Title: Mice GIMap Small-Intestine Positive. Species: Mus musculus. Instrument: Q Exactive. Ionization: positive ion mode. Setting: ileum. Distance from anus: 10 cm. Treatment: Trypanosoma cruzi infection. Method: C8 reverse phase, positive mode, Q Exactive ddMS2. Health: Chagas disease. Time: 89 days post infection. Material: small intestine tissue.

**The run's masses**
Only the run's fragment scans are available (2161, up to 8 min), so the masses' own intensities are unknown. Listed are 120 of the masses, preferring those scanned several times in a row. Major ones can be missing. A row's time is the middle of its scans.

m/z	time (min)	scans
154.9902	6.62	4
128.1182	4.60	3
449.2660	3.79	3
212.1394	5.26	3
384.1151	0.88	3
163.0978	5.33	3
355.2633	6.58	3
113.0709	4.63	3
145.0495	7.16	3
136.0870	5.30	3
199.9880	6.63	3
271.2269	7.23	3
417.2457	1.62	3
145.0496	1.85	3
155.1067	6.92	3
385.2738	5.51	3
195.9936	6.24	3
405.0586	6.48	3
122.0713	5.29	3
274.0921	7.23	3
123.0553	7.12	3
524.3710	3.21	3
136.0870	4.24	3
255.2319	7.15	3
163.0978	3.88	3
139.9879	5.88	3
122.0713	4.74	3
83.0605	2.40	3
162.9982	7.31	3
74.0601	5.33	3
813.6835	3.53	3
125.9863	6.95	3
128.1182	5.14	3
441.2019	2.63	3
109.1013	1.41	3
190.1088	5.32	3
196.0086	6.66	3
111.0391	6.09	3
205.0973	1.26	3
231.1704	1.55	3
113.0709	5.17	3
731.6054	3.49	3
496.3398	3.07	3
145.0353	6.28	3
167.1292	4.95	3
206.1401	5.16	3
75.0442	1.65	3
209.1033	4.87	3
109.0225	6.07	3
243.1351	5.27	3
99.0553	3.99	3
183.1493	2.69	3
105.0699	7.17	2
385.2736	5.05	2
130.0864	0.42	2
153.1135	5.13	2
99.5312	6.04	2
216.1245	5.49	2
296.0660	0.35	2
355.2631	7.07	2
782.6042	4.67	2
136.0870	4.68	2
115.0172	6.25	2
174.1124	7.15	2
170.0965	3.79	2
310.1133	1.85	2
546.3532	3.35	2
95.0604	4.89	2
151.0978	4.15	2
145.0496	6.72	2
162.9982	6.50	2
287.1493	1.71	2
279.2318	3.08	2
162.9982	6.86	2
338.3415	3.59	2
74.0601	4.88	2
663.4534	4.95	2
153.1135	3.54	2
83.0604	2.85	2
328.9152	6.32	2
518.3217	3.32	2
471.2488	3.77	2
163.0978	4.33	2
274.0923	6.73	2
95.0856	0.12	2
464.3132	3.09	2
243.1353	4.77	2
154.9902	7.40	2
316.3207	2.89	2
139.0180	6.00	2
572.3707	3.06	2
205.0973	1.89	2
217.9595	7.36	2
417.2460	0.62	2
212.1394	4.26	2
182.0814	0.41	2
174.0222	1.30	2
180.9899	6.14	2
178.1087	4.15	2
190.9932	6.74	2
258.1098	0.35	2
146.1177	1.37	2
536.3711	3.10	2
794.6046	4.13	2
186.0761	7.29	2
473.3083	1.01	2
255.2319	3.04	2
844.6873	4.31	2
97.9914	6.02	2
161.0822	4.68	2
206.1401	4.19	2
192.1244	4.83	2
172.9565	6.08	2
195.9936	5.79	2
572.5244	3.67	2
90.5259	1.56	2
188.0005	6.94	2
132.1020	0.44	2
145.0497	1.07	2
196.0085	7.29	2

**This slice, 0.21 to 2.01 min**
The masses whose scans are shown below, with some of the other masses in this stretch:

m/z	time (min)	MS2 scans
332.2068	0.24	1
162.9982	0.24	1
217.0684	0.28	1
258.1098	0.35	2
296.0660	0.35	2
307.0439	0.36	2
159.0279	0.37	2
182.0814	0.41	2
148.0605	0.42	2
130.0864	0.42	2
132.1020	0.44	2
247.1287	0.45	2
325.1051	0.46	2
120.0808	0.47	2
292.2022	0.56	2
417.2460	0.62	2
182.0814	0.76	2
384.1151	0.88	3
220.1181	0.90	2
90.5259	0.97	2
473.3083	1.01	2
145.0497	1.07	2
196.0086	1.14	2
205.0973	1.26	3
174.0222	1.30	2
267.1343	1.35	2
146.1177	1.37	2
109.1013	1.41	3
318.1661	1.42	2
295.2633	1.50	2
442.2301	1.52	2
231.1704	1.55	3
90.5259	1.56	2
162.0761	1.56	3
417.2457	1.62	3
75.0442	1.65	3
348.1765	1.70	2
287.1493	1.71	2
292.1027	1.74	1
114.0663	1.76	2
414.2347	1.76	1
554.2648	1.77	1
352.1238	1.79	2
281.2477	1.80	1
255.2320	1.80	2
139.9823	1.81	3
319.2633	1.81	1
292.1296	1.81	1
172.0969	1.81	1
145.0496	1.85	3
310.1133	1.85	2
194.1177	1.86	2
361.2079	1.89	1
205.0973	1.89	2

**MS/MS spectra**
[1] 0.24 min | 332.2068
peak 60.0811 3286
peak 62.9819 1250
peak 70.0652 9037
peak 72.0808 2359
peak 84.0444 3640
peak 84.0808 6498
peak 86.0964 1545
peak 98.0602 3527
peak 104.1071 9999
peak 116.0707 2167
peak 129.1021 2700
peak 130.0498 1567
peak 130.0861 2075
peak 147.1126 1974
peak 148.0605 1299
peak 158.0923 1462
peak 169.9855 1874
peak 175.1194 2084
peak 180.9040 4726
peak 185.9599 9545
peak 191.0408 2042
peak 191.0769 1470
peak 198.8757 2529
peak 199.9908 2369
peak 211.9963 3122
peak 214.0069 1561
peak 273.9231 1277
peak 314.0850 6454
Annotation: Ion formula probably C16H30NO6+. This spectrum alone may not be enough to confirm it.

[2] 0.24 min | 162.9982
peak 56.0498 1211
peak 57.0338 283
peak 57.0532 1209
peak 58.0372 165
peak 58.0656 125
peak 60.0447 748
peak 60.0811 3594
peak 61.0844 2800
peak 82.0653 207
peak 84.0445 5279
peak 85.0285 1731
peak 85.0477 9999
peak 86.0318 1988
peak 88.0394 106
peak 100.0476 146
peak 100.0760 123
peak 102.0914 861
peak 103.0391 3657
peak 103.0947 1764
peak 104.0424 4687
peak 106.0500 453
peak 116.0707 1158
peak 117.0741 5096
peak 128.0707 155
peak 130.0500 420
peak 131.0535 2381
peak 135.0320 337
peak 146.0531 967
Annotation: No formula scored well. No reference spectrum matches.

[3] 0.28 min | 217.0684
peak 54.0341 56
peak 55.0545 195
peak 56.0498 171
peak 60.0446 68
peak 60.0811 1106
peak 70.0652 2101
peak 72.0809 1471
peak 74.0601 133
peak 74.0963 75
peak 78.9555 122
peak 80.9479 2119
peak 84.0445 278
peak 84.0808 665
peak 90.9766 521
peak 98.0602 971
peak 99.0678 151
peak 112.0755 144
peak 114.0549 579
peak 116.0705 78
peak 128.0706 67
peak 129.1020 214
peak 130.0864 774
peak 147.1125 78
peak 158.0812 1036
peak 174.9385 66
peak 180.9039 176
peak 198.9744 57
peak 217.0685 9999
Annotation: Low-mass fragments fit 114.0549 C5H8NO2+, 112.0755 C6H10NO+, 98.0602 C5H8NO+, 84.0445 C4H6NO+, 74.0601 C3H8NO+, 70.0652 C4H8N+, 56.0498 C3H6N+, 55.0545 C4H7+. Commonly read as 70.0652 (proline immonium), though other structures fit. No formula scored well. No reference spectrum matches.

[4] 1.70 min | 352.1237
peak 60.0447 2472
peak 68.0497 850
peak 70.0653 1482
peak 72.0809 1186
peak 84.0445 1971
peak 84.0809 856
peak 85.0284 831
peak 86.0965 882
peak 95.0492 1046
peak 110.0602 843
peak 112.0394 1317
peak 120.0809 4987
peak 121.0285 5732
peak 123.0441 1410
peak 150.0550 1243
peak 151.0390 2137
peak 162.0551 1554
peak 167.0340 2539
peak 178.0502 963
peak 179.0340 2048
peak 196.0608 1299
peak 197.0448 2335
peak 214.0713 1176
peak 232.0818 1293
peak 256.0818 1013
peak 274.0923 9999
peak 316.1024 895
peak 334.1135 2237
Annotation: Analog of Aceneuramic acid (CC(=O)NC(C(O)CC(=O)C(=O)O)C(O)C(O)C(O)CO); mass difference +42.0106, +C2H2O. Formula C13H21NO10, [M+H]+. Likely change: an acetyl group added. The scaffold is a hypothesis.
Peaks:
334.1135: C13H20NO9+ (H2O lost)
316.1024: C13H18NO8+ (2 H2O lost)
274.0923: C11H16NO7+ (C2H6O3 lost)
256.0818: C11H14NO6+
232.0818: C9H14NO6+
214.0713: C9H12NO5+
179.0340: C9H7O4+
178.0502: C9H8NO3+
167.0340: C8H7O4+
162.0551: C9H8NO2+
151.0390: C8H7O3+
150.0550: C8H8NO2+
123.0441: C7H7O2+
121.0285: C7H5O2+
112.0394: C5H6NO2+
110.0602: C6H8NO+
95.0492: C6H7O+
85.0284: C4H5O2+
84.0445: C4H6NO+
68.0497: C4H6N+
60.0447: C2H6NO+

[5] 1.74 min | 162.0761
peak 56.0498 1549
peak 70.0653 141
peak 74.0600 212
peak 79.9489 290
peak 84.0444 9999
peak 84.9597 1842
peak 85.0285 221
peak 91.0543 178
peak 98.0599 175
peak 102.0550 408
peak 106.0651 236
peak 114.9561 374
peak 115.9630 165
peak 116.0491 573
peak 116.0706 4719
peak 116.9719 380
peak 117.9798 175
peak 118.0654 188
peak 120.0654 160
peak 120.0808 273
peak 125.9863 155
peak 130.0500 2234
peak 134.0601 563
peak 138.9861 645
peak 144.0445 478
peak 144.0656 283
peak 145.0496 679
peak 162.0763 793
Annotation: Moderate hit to Glutamic acid gamma methyl ester, COC(=O)CCC(N)C(=O)O; C6H11NO4 as [M+H]+. The formula is firmer than the structure.
Peaks:
162.0763: C6H12NO4+ precursor
145.0496: C6H9O4+ (NH3 lost)
144.0656: C6H10NO3+ (H2O lost)
130.0500: C5H8NO3+ (CH4O lost)
116.0706: C5H10NO2+ (CH2O2 lost)
102.0550: C4H8NO2+ (C2H4O2 lost)
98.0599: C5H8NO+ (CH2O2 + H2O lost)
85.0285: C4H5O2+ (C2H7NO2 lost)
84.0444: C4H6NO+ (C2H6O3 lost)
56.0498: C3H6N+

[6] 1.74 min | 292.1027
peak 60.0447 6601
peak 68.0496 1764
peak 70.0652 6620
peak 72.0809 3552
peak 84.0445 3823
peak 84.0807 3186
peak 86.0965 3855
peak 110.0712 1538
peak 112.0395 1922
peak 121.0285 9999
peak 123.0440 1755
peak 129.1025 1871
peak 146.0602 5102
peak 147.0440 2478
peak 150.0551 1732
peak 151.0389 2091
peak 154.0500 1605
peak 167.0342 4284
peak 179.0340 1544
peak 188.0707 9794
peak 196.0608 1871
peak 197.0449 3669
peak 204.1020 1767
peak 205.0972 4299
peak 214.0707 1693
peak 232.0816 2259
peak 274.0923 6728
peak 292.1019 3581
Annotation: The ion is C11H18NO8+.
Peaks:
292.1019: C11H18NO8+ precursor
274.0923: C11H16NO7+ (H2O lost)
232.0816: C9H14NO6+ (C2H4O2 lost)
214.0707: C9H12NO5+ (C2H6O3 lost)
197.0449: C9H9O5+
196.0608: C9H10NO4+
179.0340: C9H7O4+
167.0342: C8H7O4+
154.0500: C7H8NO3+
151.0389: C8H7O3+
150.0551: C8H8NO2+
147.0440: C9H7O2+
146.0602: C9H8NO+
123.0440: C7H7O2+
121.0285: C7H5O2+
112.0395: C5H6NO2+
86.0965: C5H12N+
84.0807: C5H10N+
84.0445: C4H6NO+
72.0809: C4H10N+
70.0652: C4H8N+
68.0496: C4H6N+
60.0447: C2H6NO+

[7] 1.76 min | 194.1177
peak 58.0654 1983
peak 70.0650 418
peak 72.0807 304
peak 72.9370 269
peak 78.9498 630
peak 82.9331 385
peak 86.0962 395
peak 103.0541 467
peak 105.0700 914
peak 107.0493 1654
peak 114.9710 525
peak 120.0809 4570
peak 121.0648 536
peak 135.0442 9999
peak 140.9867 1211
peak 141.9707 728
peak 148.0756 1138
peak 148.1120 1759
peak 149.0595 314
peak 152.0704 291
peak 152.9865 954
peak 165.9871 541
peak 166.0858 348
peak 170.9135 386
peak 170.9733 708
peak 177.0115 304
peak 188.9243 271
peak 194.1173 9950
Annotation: C11H16NO2+; most likely C11H15NO2 as [M+H]+. No structure assigned.
Peaks:
194.1173: C11H16NO2+ precursor
148.1120: C10H14N+ (CH2O2 lost)
148.0756: C9H10NO+ (C2H6O lost)
135.0442: C8H7O2+ (C3H9N lost)
121.0648: C8H9O+ (C3H7NO lost)
120.0809: C8H10N+ (C3H6O2 lost)
107.0493: C7H7O+ (C4H9NO lost)
105.0700: C8H9+ (C3H7NO2 lost)
103.0541: C8H7+ (C3H9NO2 lost)
70.0650: C4H8N+
58.0654: C3H8N+

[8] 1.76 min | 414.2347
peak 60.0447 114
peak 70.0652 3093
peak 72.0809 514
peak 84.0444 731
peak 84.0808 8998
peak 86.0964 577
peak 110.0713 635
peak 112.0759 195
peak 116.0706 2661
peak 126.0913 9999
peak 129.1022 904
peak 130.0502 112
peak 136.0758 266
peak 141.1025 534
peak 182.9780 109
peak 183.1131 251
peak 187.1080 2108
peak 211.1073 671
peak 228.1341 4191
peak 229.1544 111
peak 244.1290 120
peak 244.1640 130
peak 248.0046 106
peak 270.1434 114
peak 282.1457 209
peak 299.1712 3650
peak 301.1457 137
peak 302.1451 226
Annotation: C18H32N5O6+; most likely C18H31N5O6 as [M+H]+. No structure assigned. Likely class: Polypeptides.
Peaks:
299.1712: C13H23N4O4+
228.1341: C10H18N3O3+
211.1073: C10H15N2O3+
187.1080: C8H15N2O3+
141.1025: C7H13N2O+
129.1022: C6H13N2O+
126.0913: C7H12NO+
116.0706: C5H10NO2+
110.0713: C5H8N3+
86.0964: C5H12N+
84.0808: C5H10N+
84.0444: C4H6NO+
72.0809: C4H10N+
70.0652: C4H8N+

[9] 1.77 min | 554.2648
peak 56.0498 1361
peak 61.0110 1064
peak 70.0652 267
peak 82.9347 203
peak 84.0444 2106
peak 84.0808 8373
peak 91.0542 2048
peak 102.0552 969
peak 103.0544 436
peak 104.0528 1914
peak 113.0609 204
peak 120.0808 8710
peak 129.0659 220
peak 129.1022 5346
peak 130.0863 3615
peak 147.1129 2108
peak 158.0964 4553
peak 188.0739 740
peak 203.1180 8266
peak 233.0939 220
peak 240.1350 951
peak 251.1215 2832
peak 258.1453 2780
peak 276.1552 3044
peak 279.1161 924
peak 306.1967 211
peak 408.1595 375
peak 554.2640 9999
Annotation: C25H40N5O7S+; most likely C25H39N5O7S as [M+H]+. No structure assigned. Likely class: Polypeptides.
Chance of each structure for C25H39N5O7S [M+H]+:
21% CSCCC(NC(=O)C(N)Cc1ccccc1)C(=O)NC(CCC(=O)O)C(=O)NC(CCCCN)C(=O)O (in silico)
79% none of these
Peaks:
554.2640: C25H40N5O7S+ precursor
408.1595: C19H26N3O5S+
276.1552: C11H22N3O5+
258.1453: C11H20N3O4+
251.1215: C13H19N2OS+
240.1350: C11H18N3O3+
203.1180: C12H15N2O+
188.0739: C8H14NO2S+
158.0964: C11H12N+
147.1129: C6H15N2O2+
130.0863: C6H12NO2+
129.1022: C6H13N2O+
120.0808: C8H10N+
104.0528: C4H10NS+
103.0544: C8H7+
102.0552: C4H8NO2+
91.0542: C7H7+
84.0808: C5H10N+
84.0444: C4H6NO+
61.0110: C2H5S+
56.0498: C3H6N+

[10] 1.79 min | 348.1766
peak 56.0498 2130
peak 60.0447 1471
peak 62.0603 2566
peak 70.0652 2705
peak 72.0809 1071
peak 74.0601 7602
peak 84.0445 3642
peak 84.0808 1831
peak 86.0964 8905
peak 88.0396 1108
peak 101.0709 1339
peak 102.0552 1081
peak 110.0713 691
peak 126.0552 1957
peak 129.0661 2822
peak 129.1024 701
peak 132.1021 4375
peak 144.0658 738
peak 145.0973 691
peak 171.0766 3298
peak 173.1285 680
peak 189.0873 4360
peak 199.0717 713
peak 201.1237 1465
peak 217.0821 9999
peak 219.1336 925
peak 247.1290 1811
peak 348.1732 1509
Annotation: Tentatively Thr-Asp-Ile, CCC(C)C(NC(=O)C(CC(=O)O)NC(=O)C(N)C(C)O)C(=O)O or a related isomer (C14H25N3O7, [M+H]+). Likely class: Polypeptides.
Chance of each structure for C14H25N3O7 [M+H]+:
29% Thr-Asp-Ile, CCC(C)C(NC(=O)C(CC(=O)O)NC(=O)C(N)C(C)O)C(=O)O
10% Thr-Asp-Leu, CC(C)CC(NC(=O)C(CC(=O)O)NC(=O)C(N)C(C)O)C(=O)O
61% none of these
Peaks:
348.1732: C14H26N3O7+ precursor
247.1290: C10H19N2O5+
219.1336: C9H19N2O4+
217.0821: C8H13N2O5+
201.1237: C9H17N2O3+
199.0717: C8H11N2O4+
189.0873: C7H13N2O4+
173.1285: C8H17N2O2+
171.0766: C7H11N2O3+
145.0973: C6H13N2O2+
144.0658: C6H10NO3+
132.1021: C6H14NO2+
129.1024: C6H13N2O+
129.0661: C5H9N2O2+
126.0552: C6H8NO2+
110.0713: C5H8N3+
102.0552: C4H8NO2+
101.0709: C4H9N2O+
88.0396: C3H6NO2+
86.0964: C5H12N+
84.0808: C5H10N+
84.0445: C4H6NO+
74.0601: C3H8NO+
72.0809: C4H10N+
70.0652: C4H8N+
62.0603: C2H8NO+
60.0447: C2H6NO+
56.0498: C3H6N+

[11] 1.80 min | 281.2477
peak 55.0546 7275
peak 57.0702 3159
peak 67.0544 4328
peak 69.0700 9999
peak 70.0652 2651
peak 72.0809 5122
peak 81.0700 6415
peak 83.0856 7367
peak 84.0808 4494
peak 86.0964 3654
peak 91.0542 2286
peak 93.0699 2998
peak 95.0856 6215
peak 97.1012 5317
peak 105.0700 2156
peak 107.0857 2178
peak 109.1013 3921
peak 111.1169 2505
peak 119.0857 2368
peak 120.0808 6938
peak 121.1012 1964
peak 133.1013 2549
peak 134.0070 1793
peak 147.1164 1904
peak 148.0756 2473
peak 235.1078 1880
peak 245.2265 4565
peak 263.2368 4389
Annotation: Mass differences fit H2O to 263.2368, 2 H2O to 245.2265. Low-mass fragments fit 121.1012 C9H13+, 111.1169 C8H15+, 109.1013 C8H13+, 107.0857 C8H11+, 97.1012 C7H13+, 95.0856 C7H11+, 93.0699 C7H9+, 83.0856 C6H11+, 81.0700 C6H9+, 72.0809 C4H10N+, 70.0652 C4H8N+, 69.0700 C5H9+, 67.0544 C5H7+, 57.0702 C4H9+, 55.0546 C4H7+. Commonly read as 70.0652 (proline immonium), though other structures fit. No formula scored well. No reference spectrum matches.

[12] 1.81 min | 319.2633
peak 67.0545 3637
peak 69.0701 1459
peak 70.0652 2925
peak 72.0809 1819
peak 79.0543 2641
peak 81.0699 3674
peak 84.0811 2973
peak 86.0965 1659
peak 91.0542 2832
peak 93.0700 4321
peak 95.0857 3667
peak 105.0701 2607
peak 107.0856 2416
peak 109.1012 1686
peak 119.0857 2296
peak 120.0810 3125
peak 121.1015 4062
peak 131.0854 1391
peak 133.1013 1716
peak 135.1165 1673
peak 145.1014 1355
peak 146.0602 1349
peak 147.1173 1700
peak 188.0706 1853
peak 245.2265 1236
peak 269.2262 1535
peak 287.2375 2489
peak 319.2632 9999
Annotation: Mass differences fit CH4O to 287.2375. Low-mass fragments fit 147.1173 C11H15+, 145.1014 C11H13+, 135.1165 C10H15+, 133.1013 C10H13+, 131.0854 C10H11+, 121.1015 C9H13+, 119.0857 C9H11+, 109.1012 C8H13+, 107.0856 C8H11+, 105.0701 C8H9+, 95.0857 C7H11+, 93.0700 C7H9+, 91.0542 C7H7+, 86.0965 C5H12N+, 84.0811 C5H10N+, 81.0699 C6H9+, 79.0543 C6H7+, 72.0809 C4H10N+, 70.0652 C4H8N+, 69.0701 C5H9+, 67.0545 C5H7+. Commonly read as 91.0542 (benzyl or tropylium), 86.0965 (leucine or isoleucine immonium), 84.0811 (lysine or pipecolate immonium), though other structures fit. No formula scored well. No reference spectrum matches.

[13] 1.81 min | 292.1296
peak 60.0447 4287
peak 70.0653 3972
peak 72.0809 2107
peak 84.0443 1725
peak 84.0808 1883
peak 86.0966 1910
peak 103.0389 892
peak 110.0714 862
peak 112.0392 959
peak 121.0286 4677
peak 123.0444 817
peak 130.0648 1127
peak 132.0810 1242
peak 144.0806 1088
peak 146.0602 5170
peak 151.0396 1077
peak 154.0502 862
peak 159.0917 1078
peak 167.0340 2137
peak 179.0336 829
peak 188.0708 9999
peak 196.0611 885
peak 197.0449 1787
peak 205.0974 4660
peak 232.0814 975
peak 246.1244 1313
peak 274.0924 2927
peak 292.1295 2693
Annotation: Likely NC(CO)C(=O)NC(Cc1c[nH]c2ccccc12)C(=O)O or a close isomer (C14H17N3O4, [M+H]+). Likely class: Carboxylic acids and derivatives.
Peaks:
292.1295: C14H18N3O4+ precursor
246.1244: C13H16N3O2+ (CH2O2 lost)
205.0974: C11H13N2O2+ (C3H5NO2 lost)
196.0611: C9H10NO4+ (C5H8N2 lost)
188.0708: C11H10NO2+
179.0336: C9H7O4+
167.0340: C8H7O4+
159.0917: C10H11N2+
154.0502: C7H8NO3+
151.0396: C8H7O3+
146.0602: C9H8NO+
144.0806: C10H10N+
132.0810: C9H10N+
130.0648: C9H8N+
123.0444: C7H7O2+
121.0286: C7H5O2+
112.0392: C5H6NO2+
110.0714: C5H8N3+
103.0389: C4H7O3+
86.0966: C5H12N+
84.0808: C5H10N+
84.0443: C4H6NO+
72.0809: C4H10N+
70.0653: C4H8N+
60.0447: C2H6NO+

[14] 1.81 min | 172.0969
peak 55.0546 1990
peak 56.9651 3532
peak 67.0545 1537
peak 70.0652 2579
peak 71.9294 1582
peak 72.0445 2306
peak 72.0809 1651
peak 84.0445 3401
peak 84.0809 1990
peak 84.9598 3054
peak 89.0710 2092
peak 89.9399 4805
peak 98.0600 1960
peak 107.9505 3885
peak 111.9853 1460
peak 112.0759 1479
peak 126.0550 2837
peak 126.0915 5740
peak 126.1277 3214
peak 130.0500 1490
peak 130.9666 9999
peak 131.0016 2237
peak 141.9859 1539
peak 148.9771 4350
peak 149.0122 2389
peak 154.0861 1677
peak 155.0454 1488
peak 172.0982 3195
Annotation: C8H14NO3+; most likely C8H13NO3 as [M+H]+. No structure assigned.

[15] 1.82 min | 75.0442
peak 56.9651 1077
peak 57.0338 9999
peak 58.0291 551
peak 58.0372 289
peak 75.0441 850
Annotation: C3H7O2+; most likely C3H6O2 as [M+H]+. No structure assigned.
Chance of each structure:
24% propionate, CCC(=O)O as [M+H]+
13% Reuterin, O=CCCO as [M+H]+
11% Hydroxyacetone, CC(=O)CO as [M+H]+
5% Glycerol, OCC(O)CO as [M+H-H2O]+
47% none of these
Peaks:
75.0441: C3H7O2+ precursor
57.0338: C3H5O+ (H2O lost)

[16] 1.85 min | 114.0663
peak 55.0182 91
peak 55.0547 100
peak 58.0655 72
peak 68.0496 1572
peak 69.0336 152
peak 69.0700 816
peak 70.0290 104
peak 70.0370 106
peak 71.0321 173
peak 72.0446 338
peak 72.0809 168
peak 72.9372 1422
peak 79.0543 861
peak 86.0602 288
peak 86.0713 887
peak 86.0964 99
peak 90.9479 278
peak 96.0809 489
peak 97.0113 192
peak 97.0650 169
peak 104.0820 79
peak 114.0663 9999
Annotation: The ion is C4H8N3O+.

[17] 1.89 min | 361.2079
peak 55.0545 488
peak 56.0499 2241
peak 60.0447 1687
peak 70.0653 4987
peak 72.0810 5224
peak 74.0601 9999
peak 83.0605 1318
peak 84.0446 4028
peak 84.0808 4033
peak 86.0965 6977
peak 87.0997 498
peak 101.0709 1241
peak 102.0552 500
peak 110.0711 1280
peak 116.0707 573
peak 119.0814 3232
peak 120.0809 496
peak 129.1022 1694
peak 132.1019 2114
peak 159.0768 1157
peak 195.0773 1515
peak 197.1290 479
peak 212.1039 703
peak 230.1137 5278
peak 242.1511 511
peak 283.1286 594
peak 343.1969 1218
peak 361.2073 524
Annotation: Tentatively Gln-Thr-Leu, CC(C)CC(NC(=O)C(NC(=O)C(N)CCC(N)=O)C(C)O)C(=O)O or a related isomer (C15H28N4O6, [M+H]+).
Chance of each structure for C15H28N4O6 [M+H]+:
30% Gln-Thr-Leu, CC(C)CC(NC(=O)C(NC(=O)C(N)CCC(N)=O)C(C)O)C(=O)O
11% Gln-Thr-Ile, CCC(C)C(NC(=O)C(NC(=O)C(N)CCC(N)=O)C(C)O)C(=O)O
59% none of these
Peaks:
361.2073: C15H29N4O6+ precursor
343.1969: C15H27N4O5+ (H2O lost)
283.1286: C13H19N2O5+
230.1137: C9H16N3O4+
212.1039: C9H14N3O3+
197.1290: C10H17N2O2+
195.0773: C9H11N2O3+
159.0768: C6H11N2O3+
132.1019: C6H14NO2+
129.1022: C6H13N2O+
120.0809: C8H10N+
119.0814: C4H11N2O2+
116.0707: C5H10NO2+
110.0711: C5H8N3+
102.0552: C4H8NO2+
101.0709: C4H9N2O+
86.0965: C5H12N+
84.0808: C5H10N+
84.0446: C4H6NO+
83.0605: C4H7N2+
74.0601: C3H8NO+
72.0810: C4H10N+
70.0653: C4H8N+
60.0447: C2H6NO+
56.0499: C3H6N+
55.0545: C4H7+

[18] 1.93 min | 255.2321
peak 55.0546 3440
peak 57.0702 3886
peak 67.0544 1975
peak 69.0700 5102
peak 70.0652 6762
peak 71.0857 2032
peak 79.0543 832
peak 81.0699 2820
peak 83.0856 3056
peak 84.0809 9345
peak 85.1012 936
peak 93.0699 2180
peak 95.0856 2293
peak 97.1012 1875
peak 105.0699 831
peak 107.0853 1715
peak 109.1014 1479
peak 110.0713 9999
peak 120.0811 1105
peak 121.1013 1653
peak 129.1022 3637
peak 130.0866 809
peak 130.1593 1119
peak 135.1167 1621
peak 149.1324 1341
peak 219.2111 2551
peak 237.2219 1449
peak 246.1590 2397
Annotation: Mass differences fit H2O to 237.2219, 2 H2O to 219.2111. Low-mass fragments fit 109.1014 C8H13+, 97.1012 C7H13+, 95.0856 C7H11+, 85.1012 C6H13+, 83.0856 C6H11+, 81.0699 C6H9+, 71.0857 C5H11+, 69.0700 C5H9+, 67.0544 C5H7+, 57.0702 C4H9+, 55.0546 C4H7+. No formula scored well. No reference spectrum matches.

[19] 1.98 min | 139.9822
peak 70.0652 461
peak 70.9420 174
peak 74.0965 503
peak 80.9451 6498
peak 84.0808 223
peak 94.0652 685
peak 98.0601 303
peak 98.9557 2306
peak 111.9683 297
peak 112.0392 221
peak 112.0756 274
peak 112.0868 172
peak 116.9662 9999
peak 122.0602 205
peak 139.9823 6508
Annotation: Reads as inorganic or metal-containing ion.

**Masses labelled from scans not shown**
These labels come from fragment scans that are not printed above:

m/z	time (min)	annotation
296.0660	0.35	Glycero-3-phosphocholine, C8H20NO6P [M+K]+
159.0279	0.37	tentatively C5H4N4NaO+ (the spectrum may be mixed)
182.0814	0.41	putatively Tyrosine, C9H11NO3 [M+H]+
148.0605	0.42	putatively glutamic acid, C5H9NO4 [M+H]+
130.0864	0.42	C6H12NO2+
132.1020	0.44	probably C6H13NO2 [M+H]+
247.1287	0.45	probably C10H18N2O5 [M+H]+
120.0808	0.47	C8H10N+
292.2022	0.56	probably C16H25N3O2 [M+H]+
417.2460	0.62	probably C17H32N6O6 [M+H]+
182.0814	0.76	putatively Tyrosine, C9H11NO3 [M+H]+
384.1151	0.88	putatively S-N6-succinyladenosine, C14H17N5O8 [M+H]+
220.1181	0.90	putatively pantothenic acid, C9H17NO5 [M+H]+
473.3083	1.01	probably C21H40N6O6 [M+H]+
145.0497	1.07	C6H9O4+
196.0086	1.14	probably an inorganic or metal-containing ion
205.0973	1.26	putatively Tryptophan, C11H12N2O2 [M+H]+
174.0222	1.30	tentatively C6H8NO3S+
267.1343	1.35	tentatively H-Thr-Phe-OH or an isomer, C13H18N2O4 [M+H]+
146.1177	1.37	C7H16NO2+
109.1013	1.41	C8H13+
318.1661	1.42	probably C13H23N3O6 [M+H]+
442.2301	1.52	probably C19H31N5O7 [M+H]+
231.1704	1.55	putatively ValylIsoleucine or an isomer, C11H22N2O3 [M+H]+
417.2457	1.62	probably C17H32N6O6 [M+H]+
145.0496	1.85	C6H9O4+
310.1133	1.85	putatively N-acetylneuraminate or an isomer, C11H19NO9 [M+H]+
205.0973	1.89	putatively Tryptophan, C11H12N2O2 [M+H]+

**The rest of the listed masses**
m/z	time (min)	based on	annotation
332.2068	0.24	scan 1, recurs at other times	tentatively C16H30NO6+ (perhaps background, or a peak's tail)
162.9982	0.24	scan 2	no label
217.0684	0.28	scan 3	no label
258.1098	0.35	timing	probably [M+H]+ of the molecule that gives 296.0660 (Glycero-3-phosphocholine)
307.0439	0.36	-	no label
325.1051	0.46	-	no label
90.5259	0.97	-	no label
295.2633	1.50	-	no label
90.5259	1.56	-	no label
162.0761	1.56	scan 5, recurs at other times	tentatively Glutamic acid gamma methyl ester or an isomer, C6H11NO4 [M+H]+ (perhaps background, or a peak's tail)
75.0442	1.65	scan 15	probably C3H6O2 [M+H]+
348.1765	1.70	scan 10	tentatively Thr-Asp-Ile or an isomer, C14H25N3O7 [M+H]+
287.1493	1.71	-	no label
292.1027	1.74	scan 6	C11H18NO8+
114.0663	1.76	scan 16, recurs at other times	probably C4H8N3O+ (perhaps background, or a peak's tail)
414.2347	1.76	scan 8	probably C18H31N5O6 [M+H]+
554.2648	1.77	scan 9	probably C25H39N5O7S [M+H]+
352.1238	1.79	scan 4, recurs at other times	probably C13H21NO10 [M+H]+ (perhaps background, or a peak's tail)
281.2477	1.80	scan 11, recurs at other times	no label (perhaps background, or a peak's tail)
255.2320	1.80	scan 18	no label
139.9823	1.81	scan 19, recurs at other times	probably an inorganic or metal-containing ion (perhaps background, or a peak's tail)
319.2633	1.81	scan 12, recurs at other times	no label (perhaps background, or a peak's tail)
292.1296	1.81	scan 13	likely NC(CO)C(=O)NC(Cc1c[nH]c2ccccc12)C(=O)O or an isomer, C14H17N3O4 [M+H]+
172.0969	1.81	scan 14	probably C8H13NO3 [M+H]+
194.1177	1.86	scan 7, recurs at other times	probably C11H15NO2 [M+H]+ (perhaps background, or a peak's tail)
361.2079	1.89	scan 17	tentatively Gln-Thr-Leu or an isomer, C15H28N4O6 [M+H]+

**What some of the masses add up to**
- At 0.35 min, 2 masses probably come from one molecule, Glycero-3-phosphocholine (C8H20NO6P): 296.0660 [M+K]+ and 258.1098 [M+H]+.